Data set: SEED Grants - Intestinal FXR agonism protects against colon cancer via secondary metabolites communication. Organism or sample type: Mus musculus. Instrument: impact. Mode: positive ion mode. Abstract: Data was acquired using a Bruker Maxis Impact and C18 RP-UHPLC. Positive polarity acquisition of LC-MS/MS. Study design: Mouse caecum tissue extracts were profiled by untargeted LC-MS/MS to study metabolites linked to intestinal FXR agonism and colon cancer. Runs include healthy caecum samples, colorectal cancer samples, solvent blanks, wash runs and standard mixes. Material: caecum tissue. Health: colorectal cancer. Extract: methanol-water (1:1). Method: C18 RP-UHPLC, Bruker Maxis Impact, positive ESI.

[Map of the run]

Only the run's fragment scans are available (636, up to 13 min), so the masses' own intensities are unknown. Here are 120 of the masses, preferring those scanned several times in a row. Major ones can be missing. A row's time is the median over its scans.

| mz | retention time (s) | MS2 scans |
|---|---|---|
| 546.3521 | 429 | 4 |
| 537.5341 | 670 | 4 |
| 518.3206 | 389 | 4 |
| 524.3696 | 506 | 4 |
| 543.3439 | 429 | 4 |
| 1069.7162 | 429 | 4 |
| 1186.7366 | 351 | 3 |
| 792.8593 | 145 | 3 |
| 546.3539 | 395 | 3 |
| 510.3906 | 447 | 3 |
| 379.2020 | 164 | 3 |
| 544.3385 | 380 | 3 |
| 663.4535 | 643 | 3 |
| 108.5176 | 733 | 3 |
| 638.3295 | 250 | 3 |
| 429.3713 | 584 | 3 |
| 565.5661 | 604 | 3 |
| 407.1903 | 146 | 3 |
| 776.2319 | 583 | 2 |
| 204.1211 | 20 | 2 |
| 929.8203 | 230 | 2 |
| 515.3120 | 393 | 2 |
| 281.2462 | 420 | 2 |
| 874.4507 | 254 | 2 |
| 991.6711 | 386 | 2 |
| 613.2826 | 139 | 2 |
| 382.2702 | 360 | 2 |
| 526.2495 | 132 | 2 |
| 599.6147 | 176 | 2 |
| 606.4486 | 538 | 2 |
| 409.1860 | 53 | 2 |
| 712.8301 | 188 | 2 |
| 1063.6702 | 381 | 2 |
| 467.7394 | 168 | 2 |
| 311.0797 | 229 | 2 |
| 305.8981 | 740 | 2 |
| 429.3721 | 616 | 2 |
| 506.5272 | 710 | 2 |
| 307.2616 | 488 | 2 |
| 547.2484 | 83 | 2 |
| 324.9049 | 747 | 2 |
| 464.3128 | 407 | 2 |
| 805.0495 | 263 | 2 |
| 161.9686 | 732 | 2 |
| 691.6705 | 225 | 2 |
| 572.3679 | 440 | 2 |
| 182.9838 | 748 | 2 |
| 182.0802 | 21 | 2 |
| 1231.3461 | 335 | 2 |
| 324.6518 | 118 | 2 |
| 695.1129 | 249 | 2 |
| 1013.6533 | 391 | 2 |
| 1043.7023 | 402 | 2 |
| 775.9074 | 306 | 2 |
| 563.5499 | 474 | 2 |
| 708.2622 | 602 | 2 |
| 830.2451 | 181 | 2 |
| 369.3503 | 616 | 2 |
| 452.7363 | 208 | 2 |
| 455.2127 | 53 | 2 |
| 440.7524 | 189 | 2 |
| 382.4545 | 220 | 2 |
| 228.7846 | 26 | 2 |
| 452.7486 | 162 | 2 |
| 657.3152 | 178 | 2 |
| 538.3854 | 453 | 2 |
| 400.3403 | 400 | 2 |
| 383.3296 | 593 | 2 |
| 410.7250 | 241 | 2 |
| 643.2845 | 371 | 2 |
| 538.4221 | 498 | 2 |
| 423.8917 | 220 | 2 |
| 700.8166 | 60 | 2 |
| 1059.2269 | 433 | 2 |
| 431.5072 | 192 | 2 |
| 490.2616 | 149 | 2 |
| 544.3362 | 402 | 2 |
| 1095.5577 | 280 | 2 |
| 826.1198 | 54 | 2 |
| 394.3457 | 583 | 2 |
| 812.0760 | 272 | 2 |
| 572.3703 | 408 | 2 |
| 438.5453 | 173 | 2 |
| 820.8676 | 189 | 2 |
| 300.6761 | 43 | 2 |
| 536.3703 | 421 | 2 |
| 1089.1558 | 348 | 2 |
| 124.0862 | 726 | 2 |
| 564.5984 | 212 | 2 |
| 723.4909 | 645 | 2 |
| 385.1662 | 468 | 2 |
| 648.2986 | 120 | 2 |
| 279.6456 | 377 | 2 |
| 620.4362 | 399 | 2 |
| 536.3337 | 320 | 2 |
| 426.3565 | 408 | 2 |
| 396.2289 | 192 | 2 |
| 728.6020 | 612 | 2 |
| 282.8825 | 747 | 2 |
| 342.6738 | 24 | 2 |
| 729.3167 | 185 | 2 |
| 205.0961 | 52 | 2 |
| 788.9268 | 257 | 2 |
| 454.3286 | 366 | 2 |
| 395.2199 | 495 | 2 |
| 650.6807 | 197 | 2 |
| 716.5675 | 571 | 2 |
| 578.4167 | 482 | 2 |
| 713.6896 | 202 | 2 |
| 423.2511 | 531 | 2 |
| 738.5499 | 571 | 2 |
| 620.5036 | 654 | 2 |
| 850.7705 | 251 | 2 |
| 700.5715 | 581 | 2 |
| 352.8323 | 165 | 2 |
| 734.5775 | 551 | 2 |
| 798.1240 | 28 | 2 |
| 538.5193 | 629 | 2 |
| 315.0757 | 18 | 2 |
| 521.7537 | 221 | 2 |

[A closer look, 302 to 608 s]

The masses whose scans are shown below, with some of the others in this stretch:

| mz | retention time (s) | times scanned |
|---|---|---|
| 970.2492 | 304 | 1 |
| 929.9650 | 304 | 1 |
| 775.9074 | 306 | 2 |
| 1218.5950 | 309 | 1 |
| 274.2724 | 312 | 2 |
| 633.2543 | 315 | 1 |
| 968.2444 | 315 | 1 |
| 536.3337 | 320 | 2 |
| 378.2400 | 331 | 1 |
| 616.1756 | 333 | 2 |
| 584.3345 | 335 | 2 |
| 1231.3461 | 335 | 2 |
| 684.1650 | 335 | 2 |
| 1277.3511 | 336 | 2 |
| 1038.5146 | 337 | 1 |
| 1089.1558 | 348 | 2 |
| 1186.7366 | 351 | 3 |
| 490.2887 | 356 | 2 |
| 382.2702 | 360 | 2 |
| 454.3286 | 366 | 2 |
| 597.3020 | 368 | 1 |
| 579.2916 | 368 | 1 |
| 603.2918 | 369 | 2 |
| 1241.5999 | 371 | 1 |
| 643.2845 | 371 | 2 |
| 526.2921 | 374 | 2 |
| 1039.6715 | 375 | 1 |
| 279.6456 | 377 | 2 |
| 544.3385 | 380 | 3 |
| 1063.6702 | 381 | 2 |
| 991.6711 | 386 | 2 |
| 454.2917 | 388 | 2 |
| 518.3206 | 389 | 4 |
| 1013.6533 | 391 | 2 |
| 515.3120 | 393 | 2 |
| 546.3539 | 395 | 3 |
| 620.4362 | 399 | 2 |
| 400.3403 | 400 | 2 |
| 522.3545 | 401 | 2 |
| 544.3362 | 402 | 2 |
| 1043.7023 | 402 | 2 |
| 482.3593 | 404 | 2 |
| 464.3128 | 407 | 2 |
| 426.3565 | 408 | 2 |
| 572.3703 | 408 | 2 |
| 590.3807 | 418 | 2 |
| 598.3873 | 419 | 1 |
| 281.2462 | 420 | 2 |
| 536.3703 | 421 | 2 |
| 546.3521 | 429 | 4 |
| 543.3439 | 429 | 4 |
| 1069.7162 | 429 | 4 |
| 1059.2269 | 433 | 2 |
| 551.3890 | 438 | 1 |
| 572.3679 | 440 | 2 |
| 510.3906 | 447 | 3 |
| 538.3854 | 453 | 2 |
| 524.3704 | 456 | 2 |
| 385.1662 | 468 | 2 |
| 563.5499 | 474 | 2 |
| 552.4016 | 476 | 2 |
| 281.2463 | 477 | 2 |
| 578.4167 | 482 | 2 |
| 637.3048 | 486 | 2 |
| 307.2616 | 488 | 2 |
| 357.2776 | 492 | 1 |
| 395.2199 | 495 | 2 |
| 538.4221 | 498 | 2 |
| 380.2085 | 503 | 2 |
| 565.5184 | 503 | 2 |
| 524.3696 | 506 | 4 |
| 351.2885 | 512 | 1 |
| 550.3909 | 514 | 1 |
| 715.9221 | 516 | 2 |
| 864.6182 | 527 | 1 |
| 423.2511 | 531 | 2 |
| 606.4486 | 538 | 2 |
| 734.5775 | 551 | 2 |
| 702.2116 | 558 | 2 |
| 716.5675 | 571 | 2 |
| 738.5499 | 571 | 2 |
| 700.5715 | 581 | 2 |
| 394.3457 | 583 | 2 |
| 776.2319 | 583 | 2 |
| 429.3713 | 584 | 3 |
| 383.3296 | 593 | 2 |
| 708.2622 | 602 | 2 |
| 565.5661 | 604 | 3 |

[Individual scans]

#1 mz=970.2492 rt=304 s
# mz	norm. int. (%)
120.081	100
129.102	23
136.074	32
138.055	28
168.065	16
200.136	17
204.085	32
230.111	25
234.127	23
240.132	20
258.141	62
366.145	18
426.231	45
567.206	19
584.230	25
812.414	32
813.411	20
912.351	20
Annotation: Small ions: 168.065 C8H10NO3+, 138.055 C7H8NO2+, 129.102 C6H13N2O+, 120.081 C8H10N+. Commonly read as 120.081 (phenylalanine immonium), though other structures fit.

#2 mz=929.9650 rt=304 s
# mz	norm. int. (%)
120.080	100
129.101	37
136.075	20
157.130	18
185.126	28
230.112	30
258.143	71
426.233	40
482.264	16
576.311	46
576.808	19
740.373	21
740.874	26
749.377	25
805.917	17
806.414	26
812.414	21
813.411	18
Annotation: Small ions: 136.075 C8H10NO+, 120.080 C8H10N+. Commonly read as 136.075 (tyrosine immonium), 120.080 (phenylalanine immonium), though other structures fit.

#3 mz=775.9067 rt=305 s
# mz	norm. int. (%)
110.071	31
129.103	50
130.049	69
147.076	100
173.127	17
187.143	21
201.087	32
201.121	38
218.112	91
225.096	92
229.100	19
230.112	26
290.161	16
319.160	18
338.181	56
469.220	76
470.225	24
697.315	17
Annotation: Small ions: 147.076 C5H11N2O3+, 110.071 C5H8N3+. Commonly read as 110.071 (histidine immonium), though other structures fit.

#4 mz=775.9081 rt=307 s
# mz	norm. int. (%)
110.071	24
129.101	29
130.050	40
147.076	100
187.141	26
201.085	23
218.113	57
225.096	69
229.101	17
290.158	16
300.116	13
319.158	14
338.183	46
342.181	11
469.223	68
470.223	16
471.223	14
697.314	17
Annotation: Small ions: 147.076 C5H11N2O3+, 130.050 C5H8NO3+.

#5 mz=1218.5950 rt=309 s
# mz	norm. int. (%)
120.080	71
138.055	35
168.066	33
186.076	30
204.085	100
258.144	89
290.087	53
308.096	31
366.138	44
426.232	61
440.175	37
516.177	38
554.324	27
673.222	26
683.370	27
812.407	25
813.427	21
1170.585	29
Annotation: Small ions: 168.066 C8H10NO3+, 138.055 C7H8NO2+.

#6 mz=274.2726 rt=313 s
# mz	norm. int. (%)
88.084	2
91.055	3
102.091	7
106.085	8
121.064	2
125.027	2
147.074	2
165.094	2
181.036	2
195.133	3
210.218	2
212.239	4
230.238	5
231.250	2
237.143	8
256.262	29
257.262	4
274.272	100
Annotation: The ion is C16H36NO2+. This scan alone may not settle the call. Confidence 0.90.
Assigned peaks:
- 274.272: C16H36NO2+ precursor
- 256.262: C16H34NO+
- 106.085: C4H12NO2+
- 102.091: C5H12NO+
Structure candidates, most likely first:
- Palmitic acid, CCCCCCCCCCCCCCCC(=O)O as [M+NH4]+, p=0.27
- Lauryldiethanolamine, CCCCCCCCCCCCN(CCO)CCO as [M+H]+, p=0.11
- none of these, p=0.62

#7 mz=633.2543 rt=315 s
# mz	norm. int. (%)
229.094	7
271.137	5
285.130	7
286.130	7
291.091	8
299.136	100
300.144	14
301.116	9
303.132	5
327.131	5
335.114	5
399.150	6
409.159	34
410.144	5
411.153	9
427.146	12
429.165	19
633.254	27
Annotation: Tentative composition C33H37N4O9+. The call may need more than this one scan. Confidence 0.59.
Assigned peaks:
- 633.254: C33H37N4O9+ precursor
- 429.165: C22H25N2O7+
- 427.146: C17H23N4O9+
- 411.153: C22H23N2O6+
- 410.144: C19H24NO9+
- 399.150: C16H23N4O8+
- 303.132: C16H19N2O4+
- 301.116: C16H17N2O4+
- 300.144: C14H22NO6+
- 299.136: C14H21NO6+•
- 291.091: C21H11N2+
- 271.137: C10H23O8+

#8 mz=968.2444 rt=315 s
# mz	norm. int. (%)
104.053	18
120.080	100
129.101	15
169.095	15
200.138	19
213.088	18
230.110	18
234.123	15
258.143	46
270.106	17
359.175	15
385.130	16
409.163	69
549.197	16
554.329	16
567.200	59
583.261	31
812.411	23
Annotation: Small ions: 120.080 C8H10N+. Commonly read as 120.080 (phenylalanine immonium), though other structures fit.

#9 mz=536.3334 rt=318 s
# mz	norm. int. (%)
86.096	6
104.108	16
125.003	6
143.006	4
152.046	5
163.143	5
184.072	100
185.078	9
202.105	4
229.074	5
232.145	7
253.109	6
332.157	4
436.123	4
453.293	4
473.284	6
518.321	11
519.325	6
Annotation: [M+H]+ of C26H50NO8P; a weak lead is CCCCCC=CCC=CCCCCCCCC(=O)OCC(COP(=O)([O-])OCC[N+](C)(C)C)OO or something close to it. Confidence 0.50. Likely class: Glycerophospholipids.
Assigned peaks:
- 518.321: C26H49NO7P+
- 184.072: C5H15NO4P+
- 152.046: C4H11NO3P+
- 86.096: C5H12N+

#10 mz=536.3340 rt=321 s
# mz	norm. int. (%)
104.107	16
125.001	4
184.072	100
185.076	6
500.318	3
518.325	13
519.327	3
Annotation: A weak lead: LPC 18:2;O, C26H50NO8P, [M+H]+. Confidence 0.93.
Assigned peaks:
- 184.072: C5H15NO4P+
- 104.107: C5H14NO+

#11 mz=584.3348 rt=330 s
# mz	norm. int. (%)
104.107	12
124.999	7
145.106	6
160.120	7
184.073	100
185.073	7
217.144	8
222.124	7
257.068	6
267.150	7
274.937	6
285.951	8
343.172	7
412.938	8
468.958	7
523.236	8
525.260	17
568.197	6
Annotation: Tentative composition C30H51NO8P+. Confidence 0.54. Likely class: Glycerophospholipids.
Assigned peaks:
- 525.260: C27H42O8P+
- 222.124: C9H21NO3P+
- 217.144: C11H21O4+
- 184.073: C5H15NO4P+
- 124.999: C2H6O4P+
- 104.107: C5H14NO+

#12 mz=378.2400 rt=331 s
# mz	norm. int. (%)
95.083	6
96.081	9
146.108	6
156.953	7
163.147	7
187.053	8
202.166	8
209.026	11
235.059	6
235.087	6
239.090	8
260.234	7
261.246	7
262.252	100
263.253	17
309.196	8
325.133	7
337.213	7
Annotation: The ion is C18H37NO5P+.

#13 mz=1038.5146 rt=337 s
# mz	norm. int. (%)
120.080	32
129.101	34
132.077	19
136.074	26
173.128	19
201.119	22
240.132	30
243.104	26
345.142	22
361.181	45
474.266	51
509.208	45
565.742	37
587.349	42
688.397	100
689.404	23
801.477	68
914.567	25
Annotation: Small ions: 173.128 C8H17N2O2+, 120.080 C8H10N+. Commonly read as 120.080 (phenylalanine immonium), though other structures fit.

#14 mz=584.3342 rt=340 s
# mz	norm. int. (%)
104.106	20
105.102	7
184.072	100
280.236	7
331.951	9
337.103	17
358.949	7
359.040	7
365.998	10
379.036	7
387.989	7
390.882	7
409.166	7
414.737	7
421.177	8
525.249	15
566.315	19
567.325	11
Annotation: A weak lead: PC 22:5, C30H50NO8P, [M+H]+. Confidence 0.59.
Assigned peaks:
- 337.103: C13H22O8P+
- 184.072: C5H15NO4P+
- 104.106: C5H14NO+

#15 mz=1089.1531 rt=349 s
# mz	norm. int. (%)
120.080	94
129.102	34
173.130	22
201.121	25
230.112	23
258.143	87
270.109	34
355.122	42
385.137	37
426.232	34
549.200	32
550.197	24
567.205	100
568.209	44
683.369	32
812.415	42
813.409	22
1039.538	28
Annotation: Small ions: 129.102 C6H13N2O+, 120.080 C8H10N+. Commonly read as 120.080 (phenylalanine immonium), though other structures fit.

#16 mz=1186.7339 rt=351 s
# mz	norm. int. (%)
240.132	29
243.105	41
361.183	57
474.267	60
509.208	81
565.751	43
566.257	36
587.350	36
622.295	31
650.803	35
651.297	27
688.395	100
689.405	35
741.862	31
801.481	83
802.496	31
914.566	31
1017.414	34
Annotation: No confident match or formula.

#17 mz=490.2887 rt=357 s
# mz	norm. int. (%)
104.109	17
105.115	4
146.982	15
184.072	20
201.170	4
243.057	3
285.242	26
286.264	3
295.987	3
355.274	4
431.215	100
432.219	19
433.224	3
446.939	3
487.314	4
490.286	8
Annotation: Likely the lipid LPC 14:0 (C22H46NO7P, [M+Na]+). This scan alone may not settle the call. Confidence 0.88.
Assigned peaks:
- 490.286: C22H46NNaO7P+ precursor
- 431.215: C19H37NaO7P+
- 285.242: C17H33O3+

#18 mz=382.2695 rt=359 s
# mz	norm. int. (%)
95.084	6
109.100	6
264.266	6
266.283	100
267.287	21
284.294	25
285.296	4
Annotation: The ion is C18H41NO5P+.

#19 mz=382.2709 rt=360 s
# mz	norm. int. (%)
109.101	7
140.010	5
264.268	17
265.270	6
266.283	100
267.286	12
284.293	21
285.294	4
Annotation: The ion is C18H41NO5P+.

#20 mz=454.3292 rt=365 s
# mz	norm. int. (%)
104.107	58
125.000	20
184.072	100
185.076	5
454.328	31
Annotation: Likely the lipid LPC O-14:0 (C22H48NO6P, [M+H]+). Confidence 0.79.
Assigned peaks:
- 454.328: C22H49NO6P+ precursor
- 184.072: C5H15NO4P+
- 125.000: C2H6O4P+
- 104.107: C5H14NO+

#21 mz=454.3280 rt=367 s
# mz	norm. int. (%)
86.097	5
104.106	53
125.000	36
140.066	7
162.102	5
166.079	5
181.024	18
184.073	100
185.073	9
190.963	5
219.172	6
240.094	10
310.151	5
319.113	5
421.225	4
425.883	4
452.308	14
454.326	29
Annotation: A weak lead: LPC O-14:0, C22H48NO6P, [M+H]+. This scan alone may not settle the call. Confidence 0.55.
Assigned peaks:
- 454.326: C22H49NO6P+ precursor
- 184.073: C5H15NO4P+
- 125.000: C2H6O4P+
- 104.106: C5H14NO+
- 86.097: C5H12N+

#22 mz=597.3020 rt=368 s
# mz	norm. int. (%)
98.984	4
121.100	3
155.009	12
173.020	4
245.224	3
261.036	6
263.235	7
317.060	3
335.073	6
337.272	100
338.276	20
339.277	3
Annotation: A weak lead: LPI 18:2, C27H49O12P, [M+H]+. Confidence 0.67.
Assigned peaks:
- 337.272: C21H37O3+
- 335.073: C9H20O11P+
- 261.036: C6H14O9P+
- 173.020: C3H10O6P+
- 155.009: C3H8O5P+
- 98.984: H4O4P+

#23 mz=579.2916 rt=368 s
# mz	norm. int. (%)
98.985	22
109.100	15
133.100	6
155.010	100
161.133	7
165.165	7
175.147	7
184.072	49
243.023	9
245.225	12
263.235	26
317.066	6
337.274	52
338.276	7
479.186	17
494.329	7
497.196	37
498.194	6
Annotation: Small ions: 161.133 C12H17+, 109.100 C8H13+.

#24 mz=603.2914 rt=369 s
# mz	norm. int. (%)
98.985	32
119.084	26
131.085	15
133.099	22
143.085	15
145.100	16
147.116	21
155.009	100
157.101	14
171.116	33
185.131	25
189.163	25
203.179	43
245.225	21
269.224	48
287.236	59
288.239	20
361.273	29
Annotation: Tentative composition C29H48O11P+. Confidence 0.73.
Assigned peaks:
- 361.273: C23H37O3+
- 287.236: C20H31O+
- 245.225: C18H29+
- 203.179: C15H23+
- 189.163: C14H21+
- 185.131: C14H17+
- 171.116: C13H15+
- 157.101: C12H13+
- 155.009: C3H8O5P+
- 147.116: C11H15+
- 143.085: C11H11+
- 131.085: C10H11+
- 98.985: H4O4P+

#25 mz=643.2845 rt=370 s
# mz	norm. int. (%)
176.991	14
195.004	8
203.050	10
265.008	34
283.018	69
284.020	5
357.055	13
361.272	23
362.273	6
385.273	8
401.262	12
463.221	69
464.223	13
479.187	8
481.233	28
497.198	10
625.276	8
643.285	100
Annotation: A weak lead: LPI 20:4, C29H49O12P, [M+Na]+. Confidence 0.56.
Assigned peaks:
- 643.285: C29H49NaO12P+ precursor
- 463.221: C23H37NaO6P+
- 385.273: C25H37O3+
- 361.272: C23H37O3+
- 357.055: C9H19NaO11P+
- 283.018: C6H13NaO9P+
- 265.008: C6H11NaO8P+
- 176.991: C3H7NaO5P+

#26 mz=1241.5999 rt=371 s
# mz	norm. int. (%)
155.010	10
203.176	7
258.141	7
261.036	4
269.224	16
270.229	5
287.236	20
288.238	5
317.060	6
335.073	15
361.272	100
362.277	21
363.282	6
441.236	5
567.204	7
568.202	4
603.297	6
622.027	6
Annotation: Tentative composition C58H99O24P2+. Confidence 0.83. Likely class: Glycerophospholipids.
Assigned peaks:
- 361.272: C23H37O3+
- 287.236: C20H31O+
- 269.224: C20H29+
- 261.036: C6H14O9P+
- 155.010: C3H8O5P+

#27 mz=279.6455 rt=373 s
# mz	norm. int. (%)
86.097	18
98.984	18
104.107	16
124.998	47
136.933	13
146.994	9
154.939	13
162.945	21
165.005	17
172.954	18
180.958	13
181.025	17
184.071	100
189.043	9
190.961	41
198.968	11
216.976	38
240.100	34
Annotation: Not annotated.

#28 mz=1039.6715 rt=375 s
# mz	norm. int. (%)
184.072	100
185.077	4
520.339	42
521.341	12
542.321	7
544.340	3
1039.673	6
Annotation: Tentative composition C52H101N2O14P2+. Confidence 0.78. Likely class: Glycerophospholipids.
Assigned peaks:
- 1039.673: C52H101N2O14P2+ precursor
- 184.072: C5H15NO4P+

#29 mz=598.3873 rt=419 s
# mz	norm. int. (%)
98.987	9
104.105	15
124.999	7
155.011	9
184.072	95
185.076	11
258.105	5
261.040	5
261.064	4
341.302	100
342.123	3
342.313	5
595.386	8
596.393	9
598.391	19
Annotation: A weak lead: LPC 24:5, C32H56NO7P, [M+H]+. Confidence 0.54.
Assigned peaks:
- 598.391: C32H57NO7P+ precursor
- 341.302: C21H41O3+
- 184.072: C5H15NO4P+
- 155.011: C3H8O5P+
- 124.999: C2H6O4P+

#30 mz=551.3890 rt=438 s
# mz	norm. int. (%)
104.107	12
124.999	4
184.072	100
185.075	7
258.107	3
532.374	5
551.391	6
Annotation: [M+H]+ of LPC 20:1, C28H56NO7P. What was isolated is the M+1 isotope of that ion. Confidence 0.93.

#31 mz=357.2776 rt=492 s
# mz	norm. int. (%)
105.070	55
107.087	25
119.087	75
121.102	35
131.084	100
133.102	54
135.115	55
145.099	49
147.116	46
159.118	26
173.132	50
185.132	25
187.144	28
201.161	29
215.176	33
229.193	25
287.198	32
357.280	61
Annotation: Small ions: 173.132 C13H17+, 147.116 C11H15+, 131.084 C10H11+, 105.070 C8H9+.

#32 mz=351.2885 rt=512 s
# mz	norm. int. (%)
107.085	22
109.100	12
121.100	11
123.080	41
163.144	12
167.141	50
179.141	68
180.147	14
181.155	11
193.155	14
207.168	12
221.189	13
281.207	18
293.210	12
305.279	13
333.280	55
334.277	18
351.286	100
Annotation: The ion is C22H39O3+.

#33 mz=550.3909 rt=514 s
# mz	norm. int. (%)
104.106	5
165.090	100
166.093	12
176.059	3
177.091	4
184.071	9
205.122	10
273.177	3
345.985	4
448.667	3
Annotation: Tentative composition C32H56NO4S+. Confidence 0.54.
Assigned peaks:
- 205.122: C13H17O2+
- 177.091: C11H13O2+
- 165.090: C10H13O2+
- 104.106: C5H14NO+

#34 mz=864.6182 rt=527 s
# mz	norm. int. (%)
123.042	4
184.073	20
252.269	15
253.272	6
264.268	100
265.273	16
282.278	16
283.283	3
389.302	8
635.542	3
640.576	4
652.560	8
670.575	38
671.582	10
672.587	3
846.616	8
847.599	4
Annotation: A weak lead: SHexCer 40:1;O2, C46H89NO11S, [M+H]+. Confidence 0.61.
Assigned peaks:
- 389.302: C25H41O3+
- 282.278: C18H36NO+
- 264.268: C18H34N+
- 252.269: C17H34N+

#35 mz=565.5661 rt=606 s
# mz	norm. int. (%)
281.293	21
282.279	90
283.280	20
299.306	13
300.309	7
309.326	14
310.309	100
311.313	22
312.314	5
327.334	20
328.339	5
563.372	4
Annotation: Likely N-[2-(hexadecanoylamino)ethyl]octadecanamide, CCCCCCCCCCCCCCCCCC(=O)NCCNC(=O)CCCCCCCCCCCCCCC or a close isomer (C36H72N2O2, [M+H]+). Confidence 0.73. Likely class: Fatty Acyls.
Assigned peaks:
- 327.334: C20H43N2O+
- 310.309: C20H40NO+
- 309.326: C20H41N2+
- 299.306: C18H39N2O+
- 282.279: C18H36NO+

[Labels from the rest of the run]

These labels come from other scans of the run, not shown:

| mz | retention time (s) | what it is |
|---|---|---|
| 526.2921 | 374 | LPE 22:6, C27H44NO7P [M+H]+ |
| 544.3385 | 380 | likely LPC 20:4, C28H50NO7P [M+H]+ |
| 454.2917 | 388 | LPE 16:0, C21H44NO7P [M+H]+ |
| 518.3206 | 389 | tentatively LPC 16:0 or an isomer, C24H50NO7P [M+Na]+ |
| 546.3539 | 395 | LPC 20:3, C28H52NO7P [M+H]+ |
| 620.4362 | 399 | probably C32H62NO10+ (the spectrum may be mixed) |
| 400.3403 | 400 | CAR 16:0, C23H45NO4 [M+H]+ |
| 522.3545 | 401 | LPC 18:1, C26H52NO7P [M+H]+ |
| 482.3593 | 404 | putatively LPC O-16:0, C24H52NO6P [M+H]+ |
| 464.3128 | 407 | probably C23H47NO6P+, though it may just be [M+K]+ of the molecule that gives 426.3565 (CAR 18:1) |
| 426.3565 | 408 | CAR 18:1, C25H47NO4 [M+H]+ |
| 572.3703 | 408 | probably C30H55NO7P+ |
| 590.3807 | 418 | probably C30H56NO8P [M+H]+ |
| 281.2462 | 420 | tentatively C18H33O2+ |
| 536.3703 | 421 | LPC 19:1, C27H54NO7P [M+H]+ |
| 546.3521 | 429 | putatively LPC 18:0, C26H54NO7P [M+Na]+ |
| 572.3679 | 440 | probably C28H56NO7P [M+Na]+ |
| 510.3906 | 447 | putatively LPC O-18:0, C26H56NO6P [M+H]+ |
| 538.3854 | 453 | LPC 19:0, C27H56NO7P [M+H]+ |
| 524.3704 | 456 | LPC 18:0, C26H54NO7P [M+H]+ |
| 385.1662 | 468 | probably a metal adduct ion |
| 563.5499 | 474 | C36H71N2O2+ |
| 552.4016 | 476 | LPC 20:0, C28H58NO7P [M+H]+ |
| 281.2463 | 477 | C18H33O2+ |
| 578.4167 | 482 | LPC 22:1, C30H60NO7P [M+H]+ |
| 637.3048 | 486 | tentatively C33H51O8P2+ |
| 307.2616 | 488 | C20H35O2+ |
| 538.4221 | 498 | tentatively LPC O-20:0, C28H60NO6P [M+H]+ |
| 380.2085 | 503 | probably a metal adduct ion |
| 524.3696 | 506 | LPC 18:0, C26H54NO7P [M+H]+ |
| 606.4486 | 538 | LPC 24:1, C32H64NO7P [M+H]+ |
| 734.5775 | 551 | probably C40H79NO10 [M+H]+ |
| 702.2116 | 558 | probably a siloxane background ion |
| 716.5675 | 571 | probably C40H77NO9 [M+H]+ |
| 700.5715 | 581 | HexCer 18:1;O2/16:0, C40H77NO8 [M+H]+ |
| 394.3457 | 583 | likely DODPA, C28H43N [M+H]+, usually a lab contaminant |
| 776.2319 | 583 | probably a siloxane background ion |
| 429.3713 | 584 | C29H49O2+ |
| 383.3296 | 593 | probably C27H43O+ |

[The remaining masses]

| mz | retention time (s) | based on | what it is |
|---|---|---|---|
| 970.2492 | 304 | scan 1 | unknown |
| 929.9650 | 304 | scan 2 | unknown |
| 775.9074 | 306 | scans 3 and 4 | unknown |
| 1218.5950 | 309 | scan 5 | unknown |
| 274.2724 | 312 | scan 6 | probably C16H36NO2+ |
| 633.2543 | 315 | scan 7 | tentatively C33H37N4O9+ |
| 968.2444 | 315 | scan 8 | unknown |
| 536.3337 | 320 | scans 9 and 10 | tentatively CCCCCC=CCC=CCCCCCCCC(=O)OCC(COP(=O)([O-])OCC[N+](C)(C)C)OO or an isomer, C26H50NO8P [M+H]+ |
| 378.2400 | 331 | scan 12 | probably C18H37NO5P+ |
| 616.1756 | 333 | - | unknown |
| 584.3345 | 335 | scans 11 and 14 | tentatively PC 22:5, C30H50NO8P [M+H]+ |
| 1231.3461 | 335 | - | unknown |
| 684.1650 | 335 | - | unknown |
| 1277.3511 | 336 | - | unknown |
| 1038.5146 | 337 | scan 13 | unknown |
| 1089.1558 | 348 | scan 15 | unknown |
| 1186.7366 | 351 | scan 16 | unknown |
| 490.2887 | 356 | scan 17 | likely LPC 14:0, C22H46NO7P [M+Na]+ |
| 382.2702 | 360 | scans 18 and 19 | probably C18H41NO5P+ |
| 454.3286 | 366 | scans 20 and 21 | likely LPC O-14:0, C22H48NO6P [M+H]+ |
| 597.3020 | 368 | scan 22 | tentatively LPI 18:2, C27H49O12P [M+H]+ |
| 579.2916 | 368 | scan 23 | unknown |
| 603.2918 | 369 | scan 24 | tentatively C29H48O11P+ |
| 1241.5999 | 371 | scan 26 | tentatively C58H99O24P2+ |
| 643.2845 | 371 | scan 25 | tentatively LPI 20:4, C29H49O12P [M+Na]+ |
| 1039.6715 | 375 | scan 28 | tentatively C52H101N2O14P2+ |
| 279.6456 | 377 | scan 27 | unknown |
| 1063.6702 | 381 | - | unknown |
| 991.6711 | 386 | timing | probably [2M+H]+ of the molecule that gives 518.3206 (tentatively LPC 16:0 or an isomer) |
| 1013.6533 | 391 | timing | probably [2M+Na]+ of the molecule that gives 518.3206 (tentatively LPC 16:0 or an isomer) |
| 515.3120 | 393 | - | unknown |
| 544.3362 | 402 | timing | probably [M+Na]+ of the molecule that gives 522.3545 (LPC 18:1) |
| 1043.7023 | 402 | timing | probably [2M+H]+ of the molecule that gives 522.3545 (LPC 18:1) |
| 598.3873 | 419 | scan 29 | tentatively LPC 24:5, C32H56NO7P [M+H]+ |
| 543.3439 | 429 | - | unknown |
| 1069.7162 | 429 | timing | probably [2M+Na]+ of the molecule that gives 546.3521 (putatively LPC 18:0) |
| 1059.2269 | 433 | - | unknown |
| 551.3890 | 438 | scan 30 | perhaps an isotope peak of C28H57NO7P+ |
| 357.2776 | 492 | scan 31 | unknown |
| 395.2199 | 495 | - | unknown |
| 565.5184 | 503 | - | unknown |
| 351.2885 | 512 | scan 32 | probably C22H39O3+ |
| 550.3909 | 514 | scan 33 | tentatively C32H56NO4S+ |
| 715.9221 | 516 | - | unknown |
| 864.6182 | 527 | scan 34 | tentatively SHexCer 40:1;O2, C46H89NO11S [M+H]+ |
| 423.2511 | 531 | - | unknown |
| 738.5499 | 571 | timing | probably [M+Na]+ of the molecule that gives 716.5675 (C40H77NO9) |
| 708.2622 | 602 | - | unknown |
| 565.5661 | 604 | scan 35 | likely N-[2-(hexadecanoylamino)ethyl]octadecanamide or an isomer, C36H72N2O2 [M+H]+, usually a lab contaminant |

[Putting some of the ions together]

- At 389 s, 3 masses probably come from one molecule, tentatively LPC 16:0 or an isomer (C24H50NO7P): 518.3206 [M+Na]+, 991.6711 [2M+H]+ and 1013.6533 [2M+Na]+.
- At 401 s, 3 masses probably come from one molecule, LPC 18:1 (C26H52NO7P): 522.3545 [M+H]+, 544.3362 [M+Na]+ and 1043.7023 [2M+H]+.
- At 429 s, 2 masses probably come from one molecule, putatively LPC 18:0 (C26H54NO7P): 546.3521 [M+Na]+ and 1069.7162 [2M+Na]+.
- At 571 s, 2 masses probably come from one molecule, C40H77NO9: 716.5675 [M+H]+ and 738.5499 [M+Na]+.